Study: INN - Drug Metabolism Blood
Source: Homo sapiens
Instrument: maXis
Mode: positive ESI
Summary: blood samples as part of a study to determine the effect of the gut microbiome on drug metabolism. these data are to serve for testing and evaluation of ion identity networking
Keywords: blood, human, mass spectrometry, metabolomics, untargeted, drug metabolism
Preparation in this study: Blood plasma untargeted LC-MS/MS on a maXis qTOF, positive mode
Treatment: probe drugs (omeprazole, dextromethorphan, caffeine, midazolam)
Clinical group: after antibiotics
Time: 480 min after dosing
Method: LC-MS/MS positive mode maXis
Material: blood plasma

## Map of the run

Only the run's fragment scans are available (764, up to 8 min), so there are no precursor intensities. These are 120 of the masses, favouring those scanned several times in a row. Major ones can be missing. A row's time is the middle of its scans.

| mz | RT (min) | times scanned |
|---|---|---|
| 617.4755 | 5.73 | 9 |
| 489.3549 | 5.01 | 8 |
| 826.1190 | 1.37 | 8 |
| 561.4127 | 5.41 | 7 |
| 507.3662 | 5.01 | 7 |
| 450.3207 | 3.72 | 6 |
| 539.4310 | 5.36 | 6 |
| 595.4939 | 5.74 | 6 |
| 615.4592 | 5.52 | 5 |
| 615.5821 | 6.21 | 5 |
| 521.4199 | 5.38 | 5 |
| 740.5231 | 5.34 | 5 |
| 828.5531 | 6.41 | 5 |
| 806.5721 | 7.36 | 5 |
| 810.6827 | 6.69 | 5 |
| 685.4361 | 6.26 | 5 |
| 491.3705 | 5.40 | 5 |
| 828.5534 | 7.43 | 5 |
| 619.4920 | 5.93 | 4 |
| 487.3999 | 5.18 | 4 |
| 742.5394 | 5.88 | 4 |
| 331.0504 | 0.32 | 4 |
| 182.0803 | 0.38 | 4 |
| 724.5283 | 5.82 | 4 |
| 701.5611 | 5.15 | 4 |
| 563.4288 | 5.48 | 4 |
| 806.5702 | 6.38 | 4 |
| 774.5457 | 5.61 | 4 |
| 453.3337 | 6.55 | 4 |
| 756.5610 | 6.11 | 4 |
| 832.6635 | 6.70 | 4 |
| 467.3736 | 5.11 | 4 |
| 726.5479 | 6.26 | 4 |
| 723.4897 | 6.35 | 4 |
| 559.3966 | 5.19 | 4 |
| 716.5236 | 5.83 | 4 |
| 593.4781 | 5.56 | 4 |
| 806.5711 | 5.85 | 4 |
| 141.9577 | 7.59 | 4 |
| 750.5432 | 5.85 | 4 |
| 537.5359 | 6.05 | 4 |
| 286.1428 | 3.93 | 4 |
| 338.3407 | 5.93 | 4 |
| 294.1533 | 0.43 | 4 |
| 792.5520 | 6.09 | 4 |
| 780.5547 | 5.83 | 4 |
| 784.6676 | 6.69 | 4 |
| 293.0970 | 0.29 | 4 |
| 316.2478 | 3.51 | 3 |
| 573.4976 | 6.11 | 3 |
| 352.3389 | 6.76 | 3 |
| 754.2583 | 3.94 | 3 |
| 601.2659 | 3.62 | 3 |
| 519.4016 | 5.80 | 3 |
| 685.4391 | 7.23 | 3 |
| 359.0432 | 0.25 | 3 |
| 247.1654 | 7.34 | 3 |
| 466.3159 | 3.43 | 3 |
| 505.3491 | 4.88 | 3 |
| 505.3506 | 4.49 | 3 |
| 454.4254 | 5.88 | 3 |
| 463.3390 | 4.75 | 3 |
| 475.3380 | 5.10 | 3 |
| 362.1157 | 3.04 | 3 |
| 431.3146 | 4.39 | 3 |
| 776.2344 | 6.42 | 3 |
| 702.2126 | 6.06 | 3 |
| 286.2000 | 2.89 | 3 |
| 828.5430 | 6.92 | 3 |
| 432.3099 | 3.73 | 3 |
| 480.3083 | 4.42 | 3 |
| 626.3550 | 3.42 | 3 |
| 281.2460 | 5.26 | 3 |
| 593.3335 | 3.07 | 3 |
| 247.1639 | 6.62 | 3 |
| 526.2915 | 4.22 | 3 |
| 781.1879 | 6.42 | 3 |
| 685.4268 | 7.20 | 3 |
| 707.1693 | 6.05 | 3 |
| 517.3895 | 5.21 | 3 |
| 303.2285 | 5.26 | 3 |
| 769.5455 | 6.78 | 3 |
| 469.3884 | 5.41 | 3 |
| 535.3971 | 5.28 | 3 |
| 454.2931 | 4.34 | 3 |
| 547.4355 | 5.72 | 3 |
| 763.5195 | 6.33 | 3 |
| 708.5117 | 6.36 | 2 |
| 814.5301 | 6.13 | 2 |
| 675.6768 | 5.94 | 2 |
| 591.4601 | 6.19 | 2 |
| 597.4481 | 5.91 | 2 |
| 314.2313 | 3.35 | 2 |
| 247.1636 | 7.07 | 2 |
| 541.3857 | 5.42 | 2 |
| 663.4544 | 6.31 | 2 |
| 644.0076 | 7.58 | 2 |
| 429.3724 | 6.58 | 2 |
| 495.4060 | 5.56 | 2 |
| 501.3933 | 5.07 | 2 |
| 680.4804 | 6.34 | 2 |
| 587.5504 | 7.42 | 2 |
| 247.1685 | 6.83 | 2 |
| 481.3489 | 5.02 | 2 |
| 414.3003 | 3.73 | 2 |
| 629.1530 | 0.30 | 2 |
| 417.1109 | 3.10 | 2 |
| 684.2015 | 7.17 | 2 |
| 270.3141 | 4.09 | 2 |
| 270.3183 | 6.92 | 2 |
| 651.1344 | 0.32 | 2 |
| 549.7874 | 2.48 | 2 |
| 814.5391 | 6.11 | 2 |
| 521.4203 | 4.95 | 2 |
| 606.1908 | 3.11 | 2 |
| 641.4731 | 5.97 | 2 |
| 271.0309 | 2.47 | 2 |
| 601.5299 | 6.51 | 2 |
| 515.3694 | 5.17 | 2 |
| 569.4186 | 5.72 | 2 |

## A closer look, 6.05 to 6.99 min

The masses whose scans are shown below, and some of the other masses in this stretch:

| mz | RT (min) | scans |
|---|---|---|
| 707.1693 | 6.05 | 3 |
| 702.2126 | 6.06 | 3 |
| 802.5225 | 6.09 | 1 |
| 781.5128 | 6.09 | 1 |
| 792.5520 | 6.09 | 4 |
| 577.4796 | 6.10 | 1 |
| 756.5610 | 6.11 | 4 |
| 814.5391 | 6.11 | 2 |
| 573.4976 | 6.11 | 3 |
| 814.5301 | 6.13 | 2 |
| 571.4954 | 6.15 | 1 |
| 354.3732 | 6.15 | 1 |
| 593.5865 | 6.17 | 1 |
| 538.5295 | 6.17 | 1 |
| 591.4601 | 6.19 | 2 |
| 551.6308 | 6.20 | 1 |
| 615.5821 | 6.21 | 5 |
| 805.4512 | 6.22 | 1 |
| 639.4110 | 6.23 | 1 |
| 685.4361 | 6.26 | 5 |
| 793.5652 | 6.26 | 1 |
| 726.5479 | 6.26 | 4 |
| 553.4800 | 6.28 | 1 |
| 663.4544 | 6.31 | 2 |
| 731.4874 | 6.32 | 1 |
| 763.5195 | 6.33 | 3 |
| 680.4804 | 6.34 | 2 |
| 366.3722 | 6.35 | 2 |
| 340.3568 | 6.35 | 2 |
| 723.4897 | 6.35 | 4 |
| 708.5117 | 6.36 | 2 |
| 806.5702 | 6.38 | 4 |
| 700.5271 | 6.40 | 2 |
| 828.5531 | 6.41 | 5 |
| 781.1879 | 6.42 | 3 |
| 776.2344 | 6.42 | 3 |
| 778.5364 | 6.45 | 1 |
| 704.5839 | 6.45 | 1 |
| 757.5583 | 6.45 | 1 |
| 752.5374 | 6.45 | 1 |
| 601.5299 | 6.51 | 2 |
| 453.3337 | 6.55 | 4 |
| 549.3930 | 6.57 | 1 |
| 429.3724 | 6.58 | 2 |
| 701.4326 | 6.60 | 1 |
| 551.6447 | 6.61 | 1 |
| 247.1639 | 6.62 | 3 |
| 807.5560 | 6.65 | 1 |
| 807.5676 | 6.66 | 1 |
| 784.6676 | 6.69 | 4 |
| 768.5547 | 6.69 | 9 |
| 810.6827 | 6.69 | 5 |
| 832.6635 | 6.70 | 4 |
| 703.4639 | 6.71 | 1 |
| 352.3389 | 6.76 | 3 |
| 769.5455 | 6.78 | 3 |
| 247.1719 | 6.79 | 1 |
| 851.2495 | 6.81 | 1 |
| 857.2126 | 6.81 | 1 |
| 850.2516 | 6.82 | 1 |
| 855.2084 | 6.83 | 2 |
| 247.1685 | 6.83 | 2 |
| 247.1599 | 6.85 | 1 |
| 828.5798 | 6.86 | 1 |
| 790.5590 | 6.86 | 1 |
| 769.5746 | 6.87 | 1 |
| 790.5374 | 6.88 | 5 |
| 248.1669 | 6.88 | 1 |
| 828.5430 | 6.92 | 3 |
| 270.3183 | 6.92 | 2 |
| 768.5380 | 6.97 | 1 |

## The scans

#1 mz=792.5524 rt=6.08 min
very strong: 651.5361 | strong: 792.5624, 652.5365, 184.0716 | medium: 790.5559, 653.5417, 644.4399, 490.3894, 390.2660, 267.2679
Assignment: Ion formula C45H79NO8P+; adduct and structure open.
Annotated peaks: m/z 184.0716 C5H15NO4P+ | m/z 267.2679 C18H35O+ | m/z 390.2660 C23H36NO4+ | m/z 490.3894 C30H52NO4+ | m/z 644.4399 C38H63NO5P+ (loss of C7H16O3) | m/z 651.5361 C43H71O4+ (loss of C2H8NO4P)

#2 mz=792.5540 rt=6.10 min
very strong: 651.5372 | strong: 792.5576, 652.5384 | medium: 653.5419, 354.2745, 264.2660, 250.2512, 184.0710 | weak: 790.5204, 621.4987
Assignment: Ion formula C45H79NO8P+; adduct and structure open. Likely class: Glycerophospholipids.
Annotated peaks: m/z 184.0710 C5H15NO4P+ | m/z 250.2512 C17H32N+ | m/z 264.2660 C18H34N+ | m/z 621.4987 C38H70O4P+ (loss of C7H9NO4) | m/z 651.5372 C43H71O4+ (loss of C2H8NO4P) | m/z 792.5576 precursor

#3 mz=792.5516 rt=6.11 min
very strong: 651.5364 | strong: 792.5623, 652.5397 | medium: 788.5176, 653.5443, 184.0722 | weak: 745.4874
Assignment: Ion formula C45H79NO8P+; adduct and structure open. Likely class: Glycerophospholipids.
Annotated peaks: m/z 184.0722 C5H15NO4P+ | m/z 651.5364 C43H71O4+ (loss of C2H8NO4P)

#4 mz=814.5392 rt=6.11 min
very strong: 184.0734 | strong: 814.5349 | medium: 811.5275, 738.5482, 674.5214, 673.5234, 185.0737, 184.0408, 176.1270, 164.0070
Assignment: Ion formula C45H78NNaO8P+; adduct and structure open. This ion alone may not settle the call.
Annotated peaks: m/z 164.0070 C2H8NNaO4P+ | m/z 176.1270 C8H18NO3+ | m/z 814.5349 precursor

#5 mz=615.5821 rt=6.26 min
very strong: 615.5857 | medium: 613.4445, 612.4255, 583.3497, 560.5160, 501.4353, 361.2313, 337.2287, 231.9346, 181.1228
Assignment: Ion formula probably C38H76N2NaO2+. This ion alone may not settle the call.

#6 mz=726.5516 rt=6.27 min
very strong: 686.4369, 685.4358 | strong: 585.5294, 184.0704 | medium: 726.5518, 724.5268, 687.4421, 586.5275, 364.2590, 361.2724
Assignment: Ion formula probably C41H77NO7P+. A better scan would help confirm this. Some main peaks are unassigned, so the spectrum may be mixed.

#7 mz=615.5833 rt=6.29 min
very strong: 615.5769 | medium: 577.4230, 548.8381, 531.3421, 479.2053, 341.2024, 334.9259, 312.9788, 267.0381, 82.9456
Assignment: Ion formula probably C38H76N2NaO2+. This ion alone may not settle the call. Some main peaks are unassigned, so the spectrum may be mixed.

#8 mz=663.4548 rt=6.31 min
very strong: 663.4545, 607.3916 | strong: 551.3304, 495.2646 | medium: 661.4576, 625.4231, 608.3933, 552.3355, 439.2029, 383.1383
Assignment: [M+H]+ of C42H63O4P. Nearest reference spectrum Tris(2,4-di-tert-butylphenyl)phosphate, CC(C)(C)c1ccc(OP(=O)(Oc2ccc(C(C)(C)C)cc2C(C)(C)C)Oc2ccc(C(C)(C)C)cc2C(C)(C)C)c(C(C)(C)C)c1; the fit is partial, so an isomer is as likely.
Annotated peaks: m/z 383.1383 C22H24O4P+ | m/z 439.2029 C26H32O4P+ | m/z 495.2646 C30H40O4P+ (loss of C12H24) | m/z 551.3304 C34H48O4P+ (loss of C8H16) | m/z 607.3916 C38H56O4P+ (loss of C4H8) | m/z 663.4545 precursor

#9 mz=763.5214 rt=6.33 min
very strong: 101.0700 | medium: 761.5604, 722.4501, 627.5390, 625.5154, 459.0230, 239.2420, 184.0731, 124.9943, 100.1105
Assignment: Ion formula probably C42H77NaO8P+. This ion alone may not settle the call. Some main peaks are unassigned, so the spectrum may be mixed.

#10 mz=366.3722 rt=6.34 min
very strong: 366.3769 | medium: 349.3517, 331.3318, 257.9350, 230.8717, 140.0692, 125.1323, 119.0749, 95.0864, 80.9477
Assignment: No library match. Formula: undetermined. Mass differences fit H2O + NH3 to 331.3318. By mass alone: 125.1323 C9H17+, 95.0864 C7H11+.

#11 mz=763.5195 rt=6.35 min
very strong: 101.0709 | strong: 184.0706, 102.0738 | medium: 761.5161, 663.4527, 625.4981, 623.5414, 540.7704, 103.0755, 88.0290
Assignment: Ion formula probably C42H77NaO8P+. This ion alone may not settle the call. Some main peaks are unassigned, so the spectrum may be mixed.

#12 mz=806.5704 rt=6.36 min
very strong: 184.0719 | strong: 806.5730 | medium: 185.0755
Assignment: C46H81NO8P+; most likely C46H80NO8P as [M+H]+. No structure assigned.
Annotated peaks: m/z 184.0719 C5H15NO4P+ | m/z 806.5730 precursor

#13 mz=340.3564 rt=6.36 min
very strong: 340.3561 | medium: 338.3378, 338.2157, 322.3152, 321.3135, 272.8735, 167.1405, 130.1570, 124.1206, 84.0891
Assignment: Ion formula probably C22H46NO+. A better scan would help confirm this.

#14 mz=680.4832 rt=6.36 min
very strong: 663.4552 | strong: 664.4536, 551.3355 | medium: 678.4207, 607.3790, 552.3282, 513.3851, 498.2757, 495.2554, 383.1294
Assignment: Elutes with scan 8, and together they fit one molecule, C42H63O4P, as [M+H]+ there and [M+NH4]+ here. So this ion is probably C42H67NO4P+.
Annotated peaks: m/z 498.2757 C29H41NO4P+ (loss of C13H26) | m/z 552.3282 C33H47NO4P+ (loss of C9H20) | m/z 663.4552 C42H64O4P+ (loss of NH3) | m/z 664.4536 C41H63NO4P+ (loss of CH4)

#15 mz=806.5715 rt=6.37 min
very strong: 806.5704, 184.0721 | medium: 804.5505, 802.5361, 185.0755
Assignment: Fragments are those of a phosphatidylcholine. Mass fits PC 38:6, C46H80NO8P, as [M+H]+. Only the total of carbons and double bonds is known.
Annotated peaks: m/z 184.0721 C5H15NO4P+ | m/z 806.5704 precursor

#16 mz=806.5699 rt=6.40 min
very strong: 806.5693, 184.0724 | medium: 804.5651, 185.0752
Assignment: phosphatidylcholine; PC 38:6; C46H80NO8P; [M+H]+.
Annotated peaks: m/z 184.0724 C5H15NO4P+

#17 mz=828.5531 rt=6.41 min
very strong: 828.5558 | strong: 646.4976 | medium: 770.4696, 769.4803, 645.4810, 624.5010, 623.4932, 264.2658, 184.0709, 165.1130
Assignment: Comes out with scan 15, and together they fit one molecule, C46H80NO8P, as [M+H]+ there and [M+Na]+ here. That would make the ion C46H80NNaO8P+.
Annotated peaks: m/z 165.1130 C7H17O4+ | m/z 769.4803 C43H71NaO8P+ (loss of C3H9N) | m/z 770.4696 C42H70NNaO8P+ (loss of C4H10) | m/z 828.5558 precursor

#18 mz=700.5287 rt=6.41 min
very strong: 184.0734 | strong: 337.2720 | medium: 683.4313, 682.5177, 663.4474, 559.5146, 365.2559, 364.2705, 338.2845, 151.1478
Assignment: Ion formula probably C39H75NO7P+. Likely class: Glycerophospholipids.
Annotated peaks: m/z 151.1478 C11H19+ | m/z 337.2720 C21H37O3+ | m/z 682.5177 C39H73NO6P+ (loss of H2O)

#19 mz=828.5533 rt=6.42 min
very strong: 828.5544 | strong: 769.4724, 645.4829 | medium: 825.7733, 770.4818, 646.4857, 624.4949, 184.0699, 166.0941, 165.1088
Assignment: Appears at about the same time as scan 15, and together they fit one molecule, C46H80NO8P, as [M+H]+ there and [M+Na]+ here. Tentatively the lipid PC 38:6 (C46H80NO8P, [M+Na]+).
Annotated peaks: m/z 769.4724 C43H71NaO8P+ (loss of C3H9N) | m/z 828.5544 precursor

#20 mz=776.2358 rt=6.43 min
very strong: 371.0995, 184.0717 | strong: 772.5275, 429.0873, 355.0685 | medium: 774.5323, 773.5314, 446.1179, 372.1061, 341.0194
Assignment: Likely siloxane background ion. A better scan would help confirm this.

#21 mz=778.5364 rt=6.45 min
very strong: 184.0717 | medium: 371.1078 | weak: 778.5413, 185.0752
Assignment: C44H77NO8P+; most likely C44H76NO8P as [M+H]+. No structure assigned. Likely class: Glycerophospholipids.
Annotated peaks: m/z 184.0717 C5H15NO4P+ | m/z 778.5413 precursor

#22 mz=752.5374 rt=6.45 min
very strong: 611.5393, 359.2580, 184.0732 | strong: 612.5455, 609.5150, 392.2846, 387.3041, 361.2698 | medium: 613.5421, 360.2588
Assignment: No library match. Formula: undetermined.

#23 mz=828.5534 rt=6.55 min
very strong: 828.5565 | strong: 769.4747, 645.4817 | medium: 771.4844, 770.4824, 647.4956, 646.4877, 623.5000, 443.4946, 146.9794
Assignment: Appears at about the same time as scan 15, and together they fit one molecule, C46H80NO8P, as [M+H]+ there and [M+Na]+ here. So this ion is probably C46H80NNaO8P+.
Annotated peaks: m/z 769.4747 C43H71NaO8P+ (loss of C3H9N) | m/z 828.5565 precursor

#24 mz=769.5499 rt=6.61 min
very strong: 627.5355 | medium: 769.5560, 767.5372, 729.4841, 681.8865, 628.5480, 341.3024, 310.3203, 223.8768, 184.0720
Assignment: Ion formula probably C42H78N2O8P+.
Annotated peaks: m/z 184.0720 C5H15NO4P+ | m/z 341.3024 C21H41O3+ | m/z 769.5560 precursor

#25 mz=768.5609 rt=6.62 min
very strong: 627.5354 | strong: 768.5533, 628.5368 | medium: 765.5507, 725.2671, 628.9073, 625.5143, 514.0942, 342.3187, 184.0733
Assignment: Ion formula probably C43H79NO8P+. Likely class: Glycerophospholipids.
Annotated peaks: m/z 342.3187 C24H40N+ | m/z 627.5354 C41H71O4+ (loss of C2H8NO4P) | m/z 768.5533 precursor

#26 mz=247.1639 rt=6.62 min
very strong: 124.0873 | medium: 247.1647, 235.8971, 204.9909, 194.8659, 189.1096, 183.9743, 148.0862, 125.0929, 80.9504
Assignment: Ion formula probably C12H19N6+. A better scan would help confirm this.
Annotated peaks: m/z 124.0873 C6H10N3+ (loss of C6H9N3) | m/z 148.0862 C8H10N3+ (loss of C4H9N3) | m/z 247.1647 precursor

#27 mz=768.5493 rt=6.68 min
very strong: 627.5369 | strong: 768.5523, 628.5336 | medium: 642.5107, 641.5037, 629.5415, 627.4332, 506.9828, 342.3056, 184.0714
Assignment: Ion formula probably C43H79NO8P+. Likely class: Glycerophospholipids.
Annotated peaks: m/z 184.0714 C5H15NO4P+ | m/z 627.4332 C35H64O7P+ (loss of C8H15NO) | m/z 627.5369 C41H71O4+ (loss of C2H8NO4P) | m/z 768.5523 precursor

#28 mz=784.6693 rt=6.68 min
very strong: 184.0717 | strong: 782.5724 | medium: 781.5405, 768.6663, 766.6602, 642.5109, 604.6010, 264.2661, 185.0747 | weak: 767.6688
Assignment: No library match. Formula: undetermined. Mass differences fit H2O to 766.6602, C6H12O6 to 604.6010.

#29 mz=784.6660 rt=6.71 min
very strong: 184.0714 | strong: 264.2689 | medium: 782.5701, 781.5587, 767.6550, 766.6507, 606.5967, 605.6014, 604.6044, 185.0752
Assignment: HexCer 18:1;O2/22:0, C46H89NO8, [M+H]+; hexosylceramide by its class-specific fragments.
Annotated peaks: m/z 264.2689 C18H34N+ | m/z 604.6044 C40H78NO2+ (loss of C6H12O6) | m/z 605.6014 C44H77+ | m/z 606.5967 C43H76N+ | m/z 766.6507 C46H88NO7+ (loss of H2O)

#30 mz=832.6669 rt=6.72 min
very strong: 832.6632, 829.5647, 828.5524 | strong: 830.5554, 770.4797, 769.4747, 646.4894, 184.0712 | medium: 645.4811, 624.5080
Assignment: Ion formula probably C48H91NNaO8+. This ion alone may not settle the call. Some main peaks are unassigned, so the spectrum may be mixed.

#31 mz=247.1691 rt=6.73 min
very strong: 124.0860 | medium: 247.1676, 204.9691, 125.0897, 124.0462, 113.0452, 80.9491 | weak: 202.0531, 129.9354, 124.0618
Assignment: Ion formula probably C12H19N6+. A better scan would help confirm this.
Annotated peaks: m/z 124.0860 C6H10N3+ (loss of C6H9N3) | m/z 247.1676 precursor

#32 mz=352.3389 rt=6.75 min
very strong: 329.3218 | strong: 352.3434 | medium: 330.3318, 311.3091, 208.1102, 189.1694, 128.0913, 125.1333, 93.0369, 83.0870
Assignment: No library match. Formula: undetermined. By mass alone: 125.1333 C9H17+, 83.0870 C6H11+.

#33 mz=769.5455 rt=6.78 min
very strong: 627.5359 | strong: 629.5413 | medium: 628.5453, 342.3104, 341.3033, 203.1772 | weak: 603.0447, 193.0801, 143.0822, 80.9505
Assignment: Ion formula probably C42H78N2O8P+.
Annotated peaks: m/z 143.0822 C6H11N2O2+ | m/z 193.0801 C6H13N2O5+

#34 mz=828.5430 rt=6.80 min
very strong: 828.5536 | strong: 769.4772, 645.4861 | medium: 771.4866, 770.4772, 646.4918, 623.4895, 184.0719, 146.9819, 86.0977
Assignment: Tentatively the lipid PC 38:6 (C46H80NO8P, [M+Na]+). This ion alone may not settle the call.
Annotated peaks: m/z 86.0977 C5H12N+ | m/z 769.4772 C43H71NaO8P+ (loss of C3H9N) | m/z 770.4772 C42H70NNaO8P+ (loss of C4H10) | m/z 771.4866 C43H73NaO8P+ (loss of C3H7N) | m/z 828.5536 precursor

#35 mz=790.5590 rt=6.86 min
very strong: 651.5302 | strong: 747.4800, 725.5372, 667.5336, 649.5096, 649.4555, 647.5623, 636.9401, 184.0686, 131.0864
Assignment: Tentatively the lipid PC 34:2;O2 (C42H81NO10P, [M]+).

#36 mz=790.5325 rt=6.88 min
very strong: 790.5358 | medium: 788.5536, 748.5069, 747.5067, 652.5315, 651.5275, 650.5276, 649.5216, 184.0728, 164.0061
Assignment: Ion formula probably C45H77NO8P+. A better scan would help confirm this.

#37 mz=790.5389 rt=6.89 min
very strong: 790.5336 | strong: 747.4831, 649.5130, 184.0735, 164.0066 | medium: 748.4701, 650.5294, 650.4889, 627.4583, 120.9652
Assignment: Ion formula probably C45H77NO8P+. A better scan would help confirm this.

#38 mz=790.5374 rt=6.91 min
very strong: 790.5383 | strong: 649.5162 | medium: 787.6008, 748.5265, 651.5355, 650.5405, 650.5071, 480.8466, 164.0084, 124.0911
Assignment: Fragments are those of a phosphatidylethanolamine. Mass fits PE 40:7, C45H76NO8P, as [M+H]+.
Annotated peaks: m/z 164.0084 C4H7NO4P+ | m/z 649.5162 C43H69O4+ (loss of C2H8NO4P) | m/z 651.5355 C43H71O4+ (loss of C2H6NO4P) | m/z 748.5265 C43H75NO7P+ (loss of C2H2O) | m/z 790.5383 precursor

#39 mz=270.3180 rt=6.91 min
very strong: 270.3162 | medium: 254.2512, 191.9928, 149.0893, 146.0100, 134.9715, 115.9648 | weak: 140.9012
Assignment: Ion formula probably C18H40N+. A better scan would help confirm this.

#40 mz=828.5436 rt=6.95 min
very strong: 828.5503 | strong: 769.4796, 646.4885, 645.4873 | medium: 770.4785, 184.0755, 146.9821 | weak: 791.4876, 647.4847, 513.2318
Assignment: Ion formula probably C46H80NNaO8P+. A better scan would help confirm this.
Annotated peaks: m/z 184.0755 C12H10NO+ | m/z 769.4796 C43H71NaO8P+ (loss of C3H9N) | m/z 770.4785 C42H70NNaO8P+ (loss of C4H10) | m/z 828.5503 precursor

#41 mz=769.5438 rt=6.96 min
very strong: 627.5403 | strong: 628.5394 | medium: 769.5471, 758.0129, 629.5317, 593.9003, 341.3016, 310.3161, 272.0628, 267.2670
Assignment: Ion formula probably C42H78N2O8P+. A better scan would help confirm this.
Annotated peaks: m/z 267.2670 C18H35O+ | m/z 341.3016 C21H41O3+ | m/z 628.5394 C37H75NO4P+ (loss of C5H3NO4) | m/z 769.5471 precursor

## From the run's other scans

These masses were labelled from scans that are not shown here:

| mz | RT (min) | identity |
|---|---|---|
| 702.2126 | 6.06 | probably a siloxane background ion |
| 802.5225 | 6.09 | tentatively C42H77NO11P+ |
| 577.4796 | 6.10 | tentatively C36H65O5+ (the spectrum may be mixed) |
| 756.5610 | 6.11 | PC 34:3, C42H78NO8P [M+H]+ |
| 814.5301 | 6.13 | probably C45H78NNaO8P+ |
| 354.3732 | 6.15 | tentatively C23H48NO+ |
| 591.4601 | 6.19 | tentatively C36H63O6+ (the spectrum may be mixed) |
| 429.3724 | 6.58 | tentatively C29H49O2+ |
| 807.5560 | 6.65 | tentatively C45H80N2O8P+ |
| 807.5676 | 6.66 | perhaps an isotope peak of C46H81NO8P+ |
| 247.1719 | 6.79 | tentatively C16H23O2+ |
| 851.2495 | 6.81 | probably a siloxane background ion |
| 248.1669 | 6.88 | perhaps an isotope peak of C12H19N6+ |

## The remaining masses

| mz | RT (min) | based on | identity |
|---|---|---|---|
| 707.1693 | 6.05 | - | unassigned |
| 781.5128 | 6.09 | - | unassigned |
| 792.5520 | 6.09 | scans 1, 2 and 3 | C45H79NO8P+ |
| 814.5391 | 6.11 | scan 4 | probably C45H78NNaO8P+ |
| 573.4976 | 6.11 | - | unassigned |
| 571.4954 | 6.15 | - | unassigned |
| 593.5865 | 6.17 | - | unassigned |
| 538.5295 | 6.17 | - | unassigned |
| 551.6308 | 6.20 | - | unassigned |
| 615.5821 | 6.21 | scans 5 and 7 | tentatively C38H76N2NaO2+ |
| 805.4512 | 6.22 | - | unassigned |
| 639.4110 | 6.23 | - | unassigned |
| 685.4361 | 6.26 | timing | probably [M+Na]+ of the molecule that gives 663.4544 (tentatively Tris(2,4-di-tert-butylphenyl)phosphate or an isomer), usually a lab contaminant |
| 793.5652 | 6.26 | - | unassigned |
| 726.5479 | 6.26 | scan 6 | tentatively C41H77NO7P+ (the spectrum may be mixed) |
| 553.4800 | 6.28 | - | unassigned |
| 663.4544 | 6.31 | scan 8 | tentatively Tris(2,4-di-tert-butylphenyl)phosphate or an isomer, C42H63O4P [M+H]+, usually a lab contaminant |
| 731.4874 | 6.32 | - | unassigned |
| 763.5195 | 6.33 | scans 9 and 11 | tentatively C42H77NaO8P+ (the spectrum may be mixed) |
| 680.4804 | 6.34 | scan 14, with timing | probably [M+NH4]+ of the molecule that gives 663.4544 (tentatively Tris(2,4-di-tert-butylphenyl)phosphate or an isomer), usually a lab contaminant |
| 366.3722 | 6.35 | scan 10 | unassigned |
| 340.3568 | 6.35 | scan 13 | tentatively C22H46NO+ |
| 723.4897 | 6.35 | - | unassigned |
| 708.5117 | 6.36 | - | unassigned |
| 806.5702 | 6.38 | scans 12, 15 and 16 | PC 38:6, C46H80NO8P [M+H]+ |
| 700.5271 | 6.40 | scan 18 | tentatively C39H75NO7P+ |
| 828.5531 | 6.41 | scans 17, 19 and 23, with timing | probably [M+Na]+ of the molecule that gives 806.5702 (PC 38:6) |
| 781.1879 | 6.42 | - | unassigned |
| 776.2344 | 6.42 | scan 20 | probably a siloxane background ion |
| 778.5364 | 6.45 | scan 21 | probably C44H76NO8P [M+H]+ |
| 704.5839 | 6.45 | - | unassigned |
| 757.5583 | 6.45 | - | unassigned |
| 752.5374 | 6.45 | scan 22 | unassigned |
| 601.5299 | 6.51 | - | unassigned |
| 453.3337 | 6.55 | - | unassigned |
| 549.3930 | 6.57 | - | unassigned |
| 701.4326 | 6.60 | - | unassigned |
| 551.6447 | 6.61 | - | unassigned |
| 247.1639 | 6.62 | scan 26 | tentatively C12H19N6+ |
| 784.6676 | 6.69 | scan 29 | HexCer 18:1;O2/22:0, C46H89NO8 [M+H]+ |
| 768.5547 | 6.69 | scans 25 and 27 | tentatively C43H79NO8P+ |
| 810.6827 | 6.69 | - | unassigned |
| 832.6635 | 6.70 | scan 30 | tentatively C48H91NNaO8+ (the spectrum may be mixed) |
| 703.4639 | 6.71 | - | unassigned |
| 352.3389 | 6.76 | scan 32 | unassigned |
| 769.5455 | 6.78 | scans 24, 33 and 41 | tentatively C42H78N2O8P+ |
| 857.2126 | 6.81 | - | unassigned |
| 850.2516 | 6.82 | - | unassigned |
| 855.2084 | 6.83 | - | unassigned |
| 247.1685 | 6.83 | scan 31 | tentatively C12H19N6+ |
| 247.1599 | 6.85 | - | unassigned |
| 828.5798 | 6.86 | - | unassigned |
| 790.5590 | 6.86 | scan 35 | tentatively PC 34:2;O2, C42H81NO10P [M]+ |
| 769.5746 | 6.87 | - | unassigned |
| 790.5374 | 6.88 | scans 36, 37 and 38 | PE 40:7, C45H76NO8P [M+H]+ |
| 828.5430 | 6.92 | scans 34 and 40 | tentatively PC 38:6, C46H80NO8P [M+Na]+ |
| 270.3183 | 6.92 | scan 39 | tentatively C18H40N+ |
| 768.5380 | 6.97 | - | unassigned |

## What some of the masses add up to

- At 6.31 min, 3 masses probably come from one molecule, tentatively Tris(2,4-di-tert-butylphenyl)phosphate or an isomer (C42H63O4P), usually a lab contaminant: 663.4544 [M+H]+, 685.4361 [M+Na]+ and 680.4804 [M+NH4]+.
- At 6.38 min, 2 masses probably come from one molecule, PC 38:6 (C46H80NO8P): 806.5702 [M+H]+ and 828.5531 [M+Na]+.